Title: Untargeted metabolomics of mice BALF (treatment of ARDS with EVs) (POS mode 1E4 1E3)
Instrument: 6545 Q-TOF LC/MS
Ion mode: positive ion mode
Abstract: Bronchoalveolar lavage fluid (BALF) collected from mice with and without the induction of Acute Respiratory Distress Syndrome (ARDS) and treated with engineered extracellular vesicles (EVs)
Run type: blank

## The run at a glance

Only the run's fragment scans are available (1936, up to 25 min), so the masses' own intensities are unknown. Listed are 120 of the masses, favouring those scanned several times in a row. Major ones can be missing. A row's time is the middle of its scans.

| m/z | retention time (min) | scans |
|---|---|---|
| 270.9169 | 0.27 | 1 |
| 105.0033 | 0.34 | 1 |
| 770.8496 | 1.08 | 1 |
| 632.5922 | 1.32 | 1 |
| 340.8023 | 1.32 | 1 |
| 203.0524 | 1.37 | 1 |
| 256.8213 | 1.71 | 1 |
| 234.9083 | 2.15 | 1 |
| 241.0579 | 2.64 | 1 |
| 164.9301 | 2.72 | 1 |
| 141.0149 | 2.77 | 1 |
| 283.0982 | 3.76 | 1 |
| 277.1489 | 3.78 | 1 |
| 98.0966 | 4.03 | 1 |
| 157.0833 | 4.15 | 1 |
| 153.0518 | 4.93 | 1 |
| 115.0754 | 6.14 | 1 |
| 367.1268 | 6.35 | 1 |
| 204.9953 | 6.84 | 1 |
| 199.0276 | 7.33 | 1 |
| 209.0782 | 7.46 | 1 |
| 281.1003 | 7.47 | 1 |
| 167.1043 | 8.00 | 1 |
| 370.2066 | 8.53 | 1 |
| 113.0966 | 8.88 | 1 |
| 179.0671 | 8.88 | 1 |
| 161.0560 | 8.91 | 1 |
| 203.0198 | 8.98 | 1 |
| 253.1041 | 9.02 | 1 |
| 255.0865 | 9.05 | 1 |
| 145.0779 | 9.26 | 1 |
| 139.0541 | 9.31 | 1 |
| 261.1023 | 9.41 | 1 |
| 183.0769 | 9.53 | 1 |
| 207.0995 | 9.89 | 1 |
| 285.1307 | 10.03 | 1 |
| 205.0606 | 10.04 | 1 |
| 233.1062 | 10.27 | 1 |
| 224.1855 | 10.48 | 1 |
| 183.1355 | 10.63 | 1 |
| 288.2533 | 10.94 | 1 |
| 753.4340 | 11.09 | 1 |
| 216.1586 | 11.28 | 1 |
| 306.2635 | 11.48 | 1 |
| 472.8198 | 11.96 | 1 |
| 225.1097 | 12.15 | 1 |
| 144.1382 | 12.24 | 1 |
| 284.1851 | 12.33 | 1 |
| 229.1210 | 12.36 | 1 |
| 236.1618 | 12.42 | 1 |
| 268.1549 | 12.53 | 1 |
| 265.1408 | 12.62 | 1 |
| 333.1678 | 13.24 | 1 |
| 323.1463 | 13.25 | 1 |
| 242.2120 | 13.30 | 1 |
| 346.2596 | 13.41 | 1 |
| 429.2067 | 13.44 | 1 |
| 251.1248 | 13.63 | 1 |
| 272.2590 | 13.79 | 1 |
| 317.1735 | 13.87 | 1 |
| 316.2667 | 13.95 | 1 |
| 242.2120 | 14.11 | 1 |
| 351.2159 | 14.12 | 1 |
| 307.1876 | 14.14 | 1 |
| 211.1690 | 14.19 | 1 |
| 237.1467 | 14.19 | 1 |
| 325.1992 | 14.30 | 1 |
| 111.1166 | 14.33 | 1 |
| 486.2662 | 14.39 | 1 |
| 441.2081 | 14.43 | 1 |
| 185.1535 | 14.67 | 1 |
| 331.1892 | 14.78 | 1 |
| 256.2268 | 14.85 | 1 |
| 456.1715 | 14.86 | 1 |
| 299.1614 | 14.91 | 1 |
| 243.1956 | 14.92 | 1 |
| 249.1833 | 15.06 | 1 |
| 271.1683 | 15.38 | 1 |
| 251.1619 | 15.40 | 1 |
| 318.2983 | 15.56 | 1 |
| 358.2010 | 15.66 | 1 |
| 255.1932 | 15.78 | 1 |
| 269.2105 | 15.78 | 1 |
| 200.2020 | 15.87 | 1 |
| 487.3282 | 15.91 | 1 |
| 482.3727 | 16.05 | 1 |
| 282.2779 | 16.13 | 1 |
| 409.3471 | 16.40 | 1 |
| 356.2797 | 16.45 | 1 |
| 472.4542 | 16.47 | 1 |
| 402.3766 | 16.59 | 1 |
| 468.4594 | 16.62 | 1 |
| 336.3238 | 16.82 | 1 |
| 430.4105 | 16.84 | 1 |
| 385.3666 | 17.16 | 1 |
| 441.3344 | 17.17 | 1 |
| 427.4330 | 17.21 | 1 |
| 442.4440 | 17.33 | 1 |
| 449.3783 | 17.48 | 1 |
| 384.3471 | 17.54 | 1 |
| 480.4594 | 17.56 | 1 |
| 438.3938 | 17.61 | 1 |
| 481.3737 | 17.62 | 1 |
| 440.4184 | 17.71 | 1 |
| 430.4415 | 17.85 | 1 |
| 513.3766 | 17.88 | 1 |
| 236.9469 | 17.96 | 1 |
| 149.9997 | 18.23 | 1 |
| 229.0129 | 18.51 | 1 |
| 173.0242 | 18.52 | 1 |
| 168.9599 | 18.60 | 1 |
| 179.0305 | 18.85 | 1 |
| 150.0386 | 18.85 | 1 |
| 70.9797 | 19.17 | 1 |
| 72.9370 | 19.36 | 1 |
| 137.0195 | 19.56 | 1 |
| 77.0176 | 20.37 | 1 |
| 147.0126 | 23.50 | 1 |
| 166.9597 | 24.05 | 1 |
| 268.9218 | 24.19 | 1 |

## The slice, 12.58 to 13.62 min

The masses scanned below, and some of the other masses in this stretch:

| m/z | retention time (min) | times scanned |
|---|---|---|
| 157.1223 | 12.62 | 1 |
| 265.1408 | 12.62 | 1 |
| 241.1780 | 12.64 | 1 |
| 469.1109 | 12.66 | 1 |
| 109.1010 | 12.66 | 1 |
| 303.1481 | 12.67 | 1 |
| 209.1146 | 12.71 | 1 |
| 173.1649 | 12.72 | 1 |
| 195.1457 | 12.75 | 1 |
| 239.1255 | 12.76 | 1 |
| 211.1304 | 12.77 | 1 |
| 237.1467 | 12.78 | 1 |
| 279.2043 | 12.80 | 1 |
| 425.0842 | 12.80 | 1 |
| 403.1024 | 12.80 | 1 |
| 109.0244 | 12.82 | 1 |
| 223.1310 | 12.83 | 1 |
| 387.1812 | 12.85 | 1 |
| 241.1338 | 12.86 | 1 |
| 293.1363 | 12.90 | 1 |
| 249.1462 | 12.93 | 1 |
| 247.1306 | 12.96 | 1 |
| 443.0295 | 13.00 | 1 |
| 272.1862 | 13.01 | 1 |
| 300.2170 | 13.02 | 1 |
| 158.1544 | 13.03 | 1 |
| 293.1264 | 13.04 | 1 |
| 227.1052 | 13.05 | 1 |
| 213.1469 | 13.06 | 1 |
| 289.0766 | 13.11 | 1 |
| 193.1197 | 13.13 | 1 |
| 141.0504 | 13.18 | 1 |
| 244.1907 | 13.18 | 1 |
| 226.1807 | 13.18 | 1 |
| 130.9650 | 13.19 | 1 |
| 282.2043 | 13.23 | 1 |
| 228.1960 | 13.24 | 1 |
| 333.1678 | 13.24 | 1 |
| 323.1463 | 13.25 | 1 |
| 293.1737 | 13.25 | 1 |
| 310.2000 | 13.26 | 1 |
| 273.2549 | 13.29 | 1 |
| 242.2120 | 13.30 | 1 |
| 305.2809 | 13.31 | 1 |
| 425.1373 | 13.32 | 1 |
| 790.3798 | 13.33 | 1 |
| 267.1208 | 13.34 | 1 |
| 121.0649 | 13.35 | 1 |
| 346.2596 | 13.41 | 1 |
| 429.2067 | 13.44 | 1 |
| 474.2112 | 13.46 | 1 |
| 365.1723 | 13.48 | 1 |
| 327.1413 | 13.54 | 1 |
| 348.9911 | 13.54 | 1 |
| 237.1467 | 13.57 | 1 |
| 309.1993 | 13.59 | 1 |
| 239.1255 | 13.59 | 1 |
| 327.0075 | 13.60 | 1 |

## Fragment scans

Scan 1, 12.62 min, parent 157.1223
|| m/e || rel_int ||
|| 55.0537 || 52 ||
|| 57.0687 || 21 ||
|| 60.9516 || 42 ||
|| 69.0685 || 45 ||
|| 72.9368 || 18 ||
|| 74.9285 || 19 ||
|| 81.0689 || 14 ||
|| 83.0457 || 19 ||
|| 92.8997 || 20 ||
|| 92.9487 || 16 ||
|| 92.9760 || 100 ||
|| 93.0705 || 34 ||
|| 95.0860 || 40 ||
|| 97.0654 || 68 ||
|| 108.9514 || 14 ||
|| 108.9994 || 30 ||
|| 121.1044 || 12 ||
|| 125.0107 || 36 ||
Ion formula C9H17O2+; adduct and structure open. Much of the strong signal is not assigned to this ion.

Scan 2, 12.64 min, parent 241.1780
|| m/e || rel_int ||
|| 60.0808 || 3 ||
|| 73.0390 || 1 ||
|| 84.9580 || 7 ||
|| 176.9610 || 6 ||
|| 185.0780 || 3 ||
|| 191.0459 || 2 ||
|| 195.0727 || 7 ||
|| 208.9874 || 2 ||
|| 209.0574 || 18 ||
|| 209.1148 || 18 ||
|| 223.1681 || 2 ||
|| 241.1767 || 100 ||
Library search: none. Formula: undetermined. Neutral losses: H2O to 223.1681.

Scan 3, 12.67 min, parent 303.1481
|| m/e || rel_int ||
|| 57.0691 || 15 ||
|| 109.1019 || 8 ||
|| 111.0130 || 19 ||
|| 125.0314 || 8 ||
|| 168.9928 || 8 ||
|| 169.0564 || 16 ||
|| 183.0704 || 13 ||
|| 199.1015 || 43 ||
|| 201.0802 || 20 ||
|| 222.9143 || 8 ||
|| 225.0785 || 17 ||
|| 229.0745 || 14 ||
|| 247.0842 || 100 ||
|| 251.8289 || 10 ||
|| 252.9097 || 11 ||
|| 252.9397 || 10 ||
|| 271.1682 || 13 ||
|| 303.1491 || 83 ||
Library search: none. Formula: undetermined. Neutral losses: C4H8 to 247.0842.

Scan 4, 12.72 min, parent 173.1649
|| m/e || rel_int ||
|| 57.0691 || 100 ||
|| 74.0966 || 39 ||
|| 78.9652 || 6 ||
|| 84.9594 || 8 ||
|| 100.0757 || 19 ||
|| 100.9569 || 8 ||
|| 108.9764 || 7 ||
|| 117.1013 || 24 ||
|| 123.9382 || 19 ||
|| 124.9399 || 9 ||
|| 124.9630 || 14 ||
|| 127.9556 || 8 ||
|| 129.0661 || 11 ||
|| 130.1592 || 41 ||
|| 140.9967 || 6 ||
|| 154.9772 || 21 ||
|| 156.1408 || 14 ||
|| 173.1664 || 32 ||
Ion C9H21N2O+, likely [M+H]+ of C9H20N2O; structure open.
Annotated peaks: 57.0691 C4H9+; 74.0966 C4H12N+; 100.0757 C5H10NO+; 117.1013 C5H13N2O+; 130.1592 C8H20N+; 173.1664 C9H21N2O+ precursor
Candidates for C9H20N2O [M+H]+, with the chance of each: 0.14 N,N'-Dibutylurea, CCCCNC(=O)NCCCC; 0.86 not listed

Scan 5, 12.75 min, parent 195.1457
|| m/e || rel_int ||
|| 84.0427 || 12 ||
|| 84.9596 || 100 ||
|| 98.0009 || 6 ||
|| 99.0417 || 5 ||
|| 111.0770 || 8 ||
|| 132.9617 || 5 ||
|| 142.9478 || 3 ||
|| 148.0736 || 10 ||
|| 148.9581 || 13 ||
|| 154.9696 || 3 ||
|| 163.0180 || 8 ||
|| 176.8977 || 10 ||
Appears at about the same time as scan 4, and together they fit one molecule, C9H20N2O, as [M+H]+ there and [M+Na]+ here. So this ion is probably C9H20N2NaO+.

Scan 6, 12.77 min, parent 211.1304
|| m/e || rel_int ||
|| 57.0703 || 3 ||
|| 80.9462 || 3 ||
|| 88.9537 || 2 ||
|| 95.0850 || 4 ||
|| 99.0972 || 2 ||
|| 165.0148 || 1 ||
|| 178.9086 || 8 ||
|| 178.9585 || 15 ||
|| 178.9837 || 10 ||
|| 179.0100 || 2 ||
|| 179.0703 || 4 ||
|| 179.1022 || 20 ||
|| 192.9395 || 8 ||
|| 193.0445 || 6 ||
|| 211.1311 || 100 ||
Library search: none. Formula: undetermined. Neutral losses: CH4O to 179.1022.

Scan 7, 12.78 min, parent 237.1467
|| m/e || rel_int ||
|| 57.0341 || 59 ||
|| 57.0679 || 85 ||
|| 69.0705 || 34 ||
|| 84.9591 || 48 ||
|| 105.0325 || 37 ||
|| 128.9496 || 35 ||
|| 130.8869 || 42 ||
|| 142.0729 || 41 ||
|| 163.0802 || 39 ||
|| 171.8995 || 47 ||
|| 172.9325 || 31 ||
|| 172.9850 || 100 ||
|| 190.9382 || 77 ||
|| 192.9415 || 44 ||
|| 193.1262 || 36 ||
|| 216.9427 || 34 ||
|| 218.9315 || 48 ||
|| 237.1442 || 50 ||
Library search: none. Formula: undetermined.

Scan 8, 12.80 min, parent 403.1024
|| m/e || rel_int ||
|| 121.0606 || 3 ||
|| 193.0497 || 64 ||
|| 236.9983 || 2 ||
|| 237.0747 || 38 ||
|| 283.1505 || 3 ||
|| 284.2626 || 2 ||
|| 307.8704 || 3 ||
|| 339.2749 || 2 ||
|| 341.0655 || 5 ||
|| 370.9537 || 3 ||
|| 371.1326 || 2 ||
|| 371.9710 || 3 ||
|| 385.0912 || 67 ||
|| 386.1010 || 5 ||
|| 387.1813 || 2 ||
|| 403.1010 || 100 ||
[M+H]+ of C20H18O9; best candidate, uncertain: O=C(O)c1ccc(C(=O)OCCOC(=O)c2ccc(C(=O)OCCO)cc2)cc1. Class: Benzene and substituted derivatives.
Annotated peaks: 193.0497 C10H9O4+; 237.0747 C12H13O5+; 341.0655 C18H13O7+; 385.0912 C20H17O8+; 403.1010 C20H19O9+ precursor
Candidates for C20H18O9 [M+H]+, with the chance of each: 0.53 O=C(O)c1ccc(C(=O)OCCOC(=O)c2ccc(C(=O)OCCO)cc2)cc1; 0.03 O=C(O)c1ccc(C(=O)OCCOCCOC(=O)c2ccc(C(=O)O)cc2)cc1; 0.44 not listed

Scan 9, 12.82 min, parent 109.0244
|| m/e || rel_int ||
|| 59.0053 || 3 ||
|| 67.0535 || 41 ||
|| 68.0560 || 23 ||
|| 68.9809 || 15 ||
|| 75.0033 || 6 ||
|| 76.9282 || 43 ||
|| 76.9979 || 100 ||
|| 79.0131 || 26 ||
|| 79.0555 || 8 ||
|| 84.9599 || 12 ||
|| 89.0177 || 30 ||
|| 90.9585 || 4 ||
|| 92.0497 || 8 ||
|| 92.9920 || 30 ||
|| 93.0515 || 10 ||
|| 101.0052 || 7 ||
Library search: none. Formula: undetermined. Neutral losses: HF to 89.0177, CH2O to 79.0131, CH4O to 76.9979.

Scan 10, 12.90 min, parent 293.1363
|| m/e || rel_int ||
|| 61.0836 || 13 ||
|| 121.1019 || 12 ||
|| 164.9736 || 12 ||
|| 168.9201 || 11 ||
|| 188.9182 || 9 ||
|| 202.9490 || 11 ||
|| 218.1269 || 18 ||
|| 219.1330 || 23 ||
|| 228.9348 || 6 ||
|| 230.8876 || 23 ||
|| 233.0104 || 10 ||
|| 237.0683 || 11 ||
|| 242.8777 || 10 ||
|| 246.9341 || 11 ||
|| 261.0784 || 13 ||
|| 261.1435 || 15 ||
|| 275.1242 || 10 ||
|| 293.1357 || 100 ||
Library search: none. Formula: undetermined. Neutral losses: H2O to 275.1242, C2H2O3 to 219.1330.

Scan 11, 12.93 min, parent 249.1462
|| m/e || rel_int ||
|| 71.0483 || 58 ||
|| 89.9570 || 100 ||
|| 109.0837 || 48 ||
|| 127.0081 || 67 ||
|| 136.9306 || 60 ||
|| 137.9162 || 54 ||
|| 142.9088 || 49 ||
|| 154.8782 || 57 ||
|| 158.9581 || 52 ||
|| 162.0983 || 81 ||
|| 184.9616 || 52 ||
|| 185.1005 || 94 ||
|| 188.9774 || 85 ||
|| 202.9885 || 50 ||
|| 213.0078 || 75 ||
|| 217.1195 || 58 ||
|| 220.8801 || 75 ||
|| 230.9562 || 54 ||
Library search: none. Formula: undetermined. Neutral losses: CH4O to 217.1195.

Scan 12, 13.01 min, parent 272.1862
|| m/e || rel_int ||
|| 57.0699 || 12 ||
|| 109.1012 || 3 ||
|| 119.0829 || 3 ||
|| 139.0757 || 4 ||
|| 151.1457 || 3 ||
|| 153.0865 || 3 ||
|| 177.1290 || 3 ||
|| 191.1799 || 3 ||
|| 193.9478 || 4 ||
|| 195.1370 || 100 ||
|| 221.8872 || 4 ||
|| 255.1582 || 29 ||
Ion formula C14H26NO4+; adduct and structure open.
Annotated peaks: 57.0699 C4H9+; 139.0757 C8H11O2+; 195.1370 C12H19O2+; 255.1582 C14H23O4+

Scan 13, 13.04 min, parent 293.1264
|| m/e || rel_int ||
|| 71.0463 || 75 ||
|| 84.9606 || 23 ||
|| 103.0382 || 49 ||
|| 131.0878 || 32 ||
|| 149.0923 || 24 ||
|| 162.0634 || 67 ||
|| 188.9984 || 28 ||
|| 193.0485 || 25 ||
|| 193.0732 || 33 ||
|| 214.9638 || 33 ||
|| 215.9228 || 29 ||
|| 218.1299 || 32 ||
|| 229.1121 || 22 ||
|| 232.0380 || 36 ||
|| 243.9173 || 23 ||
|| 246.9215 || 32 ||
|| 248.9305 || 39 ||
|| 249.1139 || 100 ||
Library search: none. Formula: undetermined.

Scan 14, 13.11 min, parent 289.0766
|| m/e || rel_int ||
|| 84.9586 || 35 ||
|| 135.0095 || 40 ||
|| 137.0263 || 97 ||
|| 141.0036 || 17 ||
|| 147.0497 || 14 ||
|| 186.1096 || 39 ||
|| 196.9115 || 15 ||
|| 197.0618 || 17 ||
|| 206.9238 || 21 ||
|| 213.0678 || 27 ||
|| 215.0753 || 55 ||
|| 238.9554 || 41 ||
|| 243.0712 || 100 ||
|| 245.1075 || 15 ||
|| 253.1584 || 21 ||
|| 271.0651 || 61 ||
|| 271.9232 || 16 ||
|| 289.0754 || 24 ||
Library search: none. Formula: undetermined. Neutral losses: H2O to 271.0651, CH2O2 to 243.0712, C2H2O3 to 215.0753.

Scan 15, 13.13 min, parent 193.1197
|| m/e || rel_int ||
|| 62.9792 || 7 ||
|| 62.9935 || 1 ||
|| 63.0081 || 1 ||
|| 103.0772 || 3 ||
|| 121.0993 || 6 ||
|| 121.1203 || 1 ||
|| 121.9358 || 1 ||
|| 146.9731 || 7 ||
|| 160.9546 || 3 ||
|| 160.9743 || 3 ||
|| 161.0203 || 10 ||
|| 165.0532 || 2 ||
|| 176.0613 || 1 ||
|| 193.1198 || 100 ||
Ion formula probably C10H18NaO2+. Another ion of the same compound would help confirm this.

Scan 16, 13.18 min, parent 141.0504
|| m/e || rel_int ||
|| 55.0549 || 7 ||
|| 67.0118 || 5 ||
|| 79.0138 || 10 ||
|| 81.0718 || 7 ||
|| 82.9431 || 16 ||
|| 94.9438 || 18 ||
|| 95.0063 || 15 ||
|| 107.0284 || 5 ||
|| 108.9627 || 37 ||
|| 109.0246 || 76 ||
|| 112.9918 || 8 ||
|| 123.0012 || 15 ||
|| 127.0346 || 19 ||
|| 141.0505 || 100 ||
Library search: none. Formula: undetermined. Neutral losses: CH4O to 109.0246.

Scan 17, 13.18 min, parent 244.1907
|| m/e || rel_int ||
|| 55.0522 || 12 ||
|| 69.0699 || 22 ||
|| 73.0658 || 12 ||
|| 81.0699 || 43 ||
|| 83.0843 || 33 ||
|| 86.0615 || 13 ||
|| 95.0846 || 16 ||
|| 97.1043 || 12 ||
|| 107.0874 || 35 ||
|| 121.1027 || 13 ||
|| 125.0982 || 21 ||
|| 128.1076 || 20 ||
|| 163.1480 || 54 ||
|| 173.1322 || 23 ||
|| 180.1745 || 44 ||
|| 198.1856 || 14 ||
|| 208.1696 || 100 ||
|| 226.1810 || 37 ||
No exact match. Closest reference: Brassylic acid, O=C(O)CCCCCCCCCCCC(=O)O ([M+H]+ 245.1747), shifted by -0.9840 (+HN -O). 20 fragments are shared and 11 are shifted. Ion C13H26NO3+, neutral C13H25NO3. The scaffold is a hypothesis.
Annotated peaks: 69.0699 C5H9+; 73.0658 C4H9O+; 81.0699 C6H9+; 83.0843 C6H11+; 95.0846 C7H11+; 121.1027 C9H13+; 128.1076 C7H14NO+; 163.1480 C12H19+; 173.1322 C13H17+; 180.1745 C12H22N+; 198.1856 C12H24NO+; 208.1696 C13H22NO+; 226.1810 C13H24NO2+

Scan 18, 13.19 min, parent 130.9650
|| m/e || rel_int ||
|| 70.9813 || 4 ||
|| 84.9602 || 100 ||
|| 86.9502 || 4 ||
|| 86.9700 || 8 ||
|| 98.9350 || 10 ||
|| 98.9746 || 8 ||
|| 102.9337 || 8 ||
Reads as inorganic or metal-containing ion. A better scan would help confirm this.

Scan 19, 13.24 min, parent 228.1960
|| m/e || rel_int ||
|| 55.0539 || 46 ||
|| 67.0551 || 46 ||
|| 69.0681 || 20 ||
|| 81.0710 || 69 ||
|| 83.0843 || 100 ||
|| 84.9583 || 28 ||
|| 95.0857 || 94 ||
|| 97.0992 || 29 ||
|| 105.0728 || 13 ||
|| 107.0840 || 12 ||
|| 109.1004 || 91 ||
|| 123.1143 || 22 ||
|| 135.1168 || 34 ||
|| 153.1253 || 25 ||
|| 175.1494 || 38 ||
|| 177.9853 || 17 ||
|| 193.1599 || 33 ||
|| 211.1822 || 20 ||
Ion formula C13H26NO2+; adduct and structure open. Class: Fatty Acyls.
Annotated peaks: 55.0539 C4H7+; 67.0551 C5H7+; 81.0710 C6H9+; 83.0843 C6H11+; 95.0857 C7H11+; 107.0840 C8H11+; 109.1004 C8H13+; 135.1168 C10H15+; 175.1494 C13H19+; 193.1599 C13H21O+

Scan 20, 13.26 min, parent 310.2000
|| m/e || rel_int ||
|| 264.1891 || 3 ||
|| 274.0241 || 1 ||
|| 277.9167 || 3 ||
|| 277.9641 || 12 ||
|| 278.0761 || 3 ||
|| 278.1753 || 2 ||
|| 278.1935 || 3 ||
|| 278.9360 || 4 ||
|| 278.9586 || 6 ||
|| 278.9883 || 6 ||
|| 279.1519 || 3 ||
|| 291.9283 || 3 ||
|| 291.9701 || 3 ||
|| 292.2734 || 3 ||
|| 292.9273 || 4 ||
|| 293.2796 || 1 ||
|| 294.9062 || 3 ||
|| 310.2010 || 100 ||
Ion formula probably C15H29NNaO4+. Another ion of the same compound would help confirm this.

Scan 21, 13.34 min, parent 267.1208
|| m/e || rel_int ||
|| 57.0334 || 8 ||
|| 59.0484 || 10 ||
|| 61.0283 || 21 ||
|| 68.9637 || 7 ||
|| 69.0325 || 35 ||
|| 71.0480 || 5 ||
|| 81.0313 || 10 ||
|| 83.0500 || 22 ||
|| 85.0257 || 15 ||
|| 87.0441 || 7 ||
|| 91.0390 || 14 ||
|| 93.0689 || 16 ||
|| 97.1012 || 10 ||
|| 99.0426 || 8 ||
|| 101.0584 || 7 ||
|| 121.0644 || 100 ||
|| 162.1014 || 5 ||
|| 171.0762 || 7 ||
Ion formula C14H19O5+; adduct and structure open.
Annotated peaks: 57.0334 C3H5O+; 59.0484 C3H7O+; 61.0283 C2H5O2+; 69.0325 C4H5O+; 71.0480 C4H7O+; 83.0500 C5H7O+; 87.0441 C4H7O2+; 91.0390 C3H7O3+; 93.0689 C7H9+; 97.1012 C7H13+; 99.0426 C5H7O2+; 101.0584 C5H9O2+; 121.0644 C8H9O+
Candidates for C14H20O6 [M+H-H2O]+, with the chance of each: 0.06 Cc1ccc(C2OC(CO)C(O)C(C(O)CO)O2)cc1; 0.06 Cc1ccc(C2OCC(O)C(C(O)C(O)CO)O2)cc1; 0.88 not listed

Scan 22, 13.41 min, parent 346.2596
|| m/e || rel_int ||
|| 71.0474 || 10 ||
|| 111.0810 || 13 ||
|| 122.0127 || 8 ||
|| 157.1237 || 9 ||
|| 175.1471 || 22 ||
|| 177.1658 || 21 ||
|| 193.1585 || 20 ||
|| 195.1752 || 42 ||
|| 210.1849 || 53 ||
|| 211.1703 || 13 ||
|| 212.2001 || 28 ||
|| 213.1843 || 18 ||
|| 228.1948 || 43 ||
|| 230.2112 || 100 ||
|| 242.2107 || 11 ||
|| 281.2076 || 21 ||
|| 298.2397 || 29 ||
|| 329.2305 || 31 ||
Ion formula C18H36NO5+; adduct and structure open.
Annotated peaks: 111.0810 C7H11O+; 157.1237 C9H17O2+; 175.1471 C13H19+; 195.1752 C13H23O+; 210.1849 C13H24NO+; 211.1703 C13H23O2+; 212.2001 C13H26NO+; 213.1843 C13H25O2+; 228.1948 C13H26NO2+; 230.2112 C13H28NO2+; 242.2107 C14H28NO2+; 298.2397 C17H32NO3+; 329.2305 C18H33O5+

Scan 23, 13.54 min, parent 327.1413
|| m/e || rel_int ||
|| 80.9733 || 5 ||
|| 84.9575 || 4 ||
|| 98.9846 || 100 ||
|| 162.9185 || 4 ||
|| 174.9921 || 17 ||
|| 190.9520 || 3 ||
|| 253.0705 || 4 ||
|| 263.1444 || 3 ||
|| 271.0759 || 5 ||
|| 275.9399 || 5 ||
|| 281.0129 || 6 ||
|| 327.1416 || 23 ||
Tentatively 5-butoxy-3-butoxycarbonyl-3-hydroxy-5-oxopentanoic acid, CCCCOC(=O)CC(O)(CC(=O)O)C(=O)OCCCC or a related isomer (C14H24O7, [M+Na]+). Class: Carboxylic acids and derivatives. Another ion of the same compound would help confirm this.
Annotated peaks: 253.0705 C10H14NaO6+; 327.1416 C14H24NaO7+ precursor

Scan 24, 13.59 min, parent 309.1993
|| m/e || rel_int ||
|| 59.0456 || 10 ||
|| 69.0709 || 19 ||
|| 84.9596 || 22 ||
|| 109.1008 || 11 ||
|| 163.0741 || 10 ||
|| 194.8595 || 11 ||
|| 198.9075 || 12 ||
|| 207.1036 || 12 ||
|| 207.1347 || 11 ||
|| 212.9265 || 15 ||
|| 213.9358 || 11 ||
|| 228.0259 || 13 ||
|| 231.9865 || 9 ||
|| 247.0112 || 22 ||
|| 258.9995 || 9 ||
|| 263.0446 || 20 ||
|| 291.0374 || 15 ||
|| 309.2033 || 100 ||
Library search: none. Formula: undetermined.

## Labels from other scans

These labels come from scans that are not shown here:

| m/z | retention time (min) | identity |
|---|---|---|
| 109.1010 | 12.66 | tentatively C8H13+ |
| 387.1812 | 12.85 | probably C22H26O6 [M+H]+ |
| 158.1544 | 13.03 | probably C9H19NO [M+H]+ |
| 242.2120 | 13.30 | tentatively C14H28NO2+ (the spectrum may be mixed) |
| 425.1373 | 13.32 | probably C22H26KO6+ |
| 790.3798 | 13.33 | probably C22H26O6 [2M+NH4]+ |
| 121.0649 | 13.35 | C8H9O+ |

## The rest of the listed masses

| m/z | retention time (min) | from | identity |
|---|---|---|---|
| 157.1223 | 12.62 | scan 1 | probably C9H17O2+ (the spectrum may be mixed) |
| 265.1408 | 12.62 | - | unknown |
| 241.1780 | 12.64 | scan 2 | unknown |
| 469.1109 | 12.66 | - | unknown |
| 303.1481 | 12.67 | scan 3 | unknown |
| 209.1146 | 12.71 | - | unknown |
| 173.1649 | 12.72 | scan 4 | probably C9H20N2O [M+H]+ |
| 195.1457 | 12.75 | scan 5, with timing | probably [M+Na]+ of the molecule that gives 173.1649 (C9H20N2O) |
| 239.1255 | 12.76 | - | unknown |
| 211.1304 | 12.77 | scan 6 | unknown |
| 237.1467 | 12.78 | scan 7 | unknown |
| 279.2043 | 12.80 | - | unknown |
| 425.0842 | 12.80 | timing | probably [M+Na]+ of the molecule that gives 403.1024 (C20H18O9), usually a lab contaminant |
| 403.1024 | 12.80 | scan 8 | tentatively O=C(O)c1ccc(C(=O)OCCOC(=O)c2ccc(C(=O)OCCO)cc2)cc1, C20H18O9 [M+H]+, usually a lab contaminant |
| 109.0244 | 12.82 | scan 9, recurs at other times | unknown (perhaps background, or a peak's tail) |
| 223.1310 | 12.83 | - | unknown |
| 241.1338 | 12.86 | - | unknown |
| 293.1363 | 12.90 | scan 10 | unknown |
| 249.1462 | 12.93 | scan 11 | unknown |
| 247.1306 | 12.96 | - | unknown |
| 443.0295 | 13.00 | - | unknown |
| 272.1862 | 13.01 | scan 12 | C14H26NO4+ |
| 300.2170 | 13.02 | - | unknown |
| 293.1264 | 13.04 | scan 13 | unknown |
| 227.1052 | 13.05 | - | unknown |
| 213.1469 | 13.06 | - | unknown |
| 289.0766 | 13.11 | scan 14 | unknown |
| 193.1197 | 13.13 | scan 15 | tentatively C10H18NaO2+ |
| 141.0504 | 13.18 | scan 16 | unknown |
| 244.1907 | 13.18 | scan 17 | probably C13H25NO3 [M+H]+ |
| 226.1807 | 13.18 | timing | probably [M+H-H2O]+ of the molecule that gives 244.1907 (C13H25NO3) |
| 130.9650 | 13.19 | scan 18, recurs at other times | probably an inorganic or metal-containing ion (perhaps background, or a peak's tail) |
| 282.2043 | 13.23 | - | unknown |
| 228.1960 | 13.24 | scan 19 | C13H26NO2+ |
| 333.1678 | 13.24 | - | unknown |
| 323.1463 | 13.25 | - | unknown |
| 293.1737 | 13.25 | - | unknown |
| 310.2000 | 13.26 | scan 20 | tentatively C15H29NNaO4+ |
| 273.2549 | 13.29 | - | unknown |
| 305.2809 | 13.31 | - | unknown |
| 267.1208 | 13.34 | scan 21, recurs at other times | C14H19O5+ (perhaps background, or a peak's tail) |
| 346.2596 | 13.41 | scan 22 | C18H36NO5+ |
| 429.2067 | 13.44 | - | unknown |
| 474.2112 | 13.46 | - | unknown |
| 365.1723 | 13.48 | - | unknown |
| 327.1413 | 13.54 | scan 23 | tentatively 5-butoxy-3-butoxycarbonyl-3-hydroxy-5-oxopentanoic acid or an isomer, C14H24O7 [M+Na]+ |
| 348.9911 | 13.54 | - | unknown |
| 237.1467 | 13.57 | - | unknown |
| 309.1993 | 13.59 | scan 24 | unknown |
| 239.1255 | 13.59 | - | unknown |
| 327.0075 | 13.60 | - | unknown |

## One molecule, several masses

- At 12.72 min, 2 masses probably come from one molecule, C9H20N2O: 173.1649 [M+H]+ and 195.1457 [M+Na]+.
- At 12.80 min, 2 masses probably come from one molecule, tentatively O=C(O)c1ccc(C(=O)OCCOC(=O)c2ccc(C(=O)OCCO)cc2)cc1 (C20H18O9), usually a lab contaminant: 403.1024 [M+H]+ and 425.0842 [M+Na]+.
- At 13.18 min, 2 masses probably come from one molecule, C13H25NO3: 244.1907 [M+H]+ and 226.1807 [M+H-H2O]+.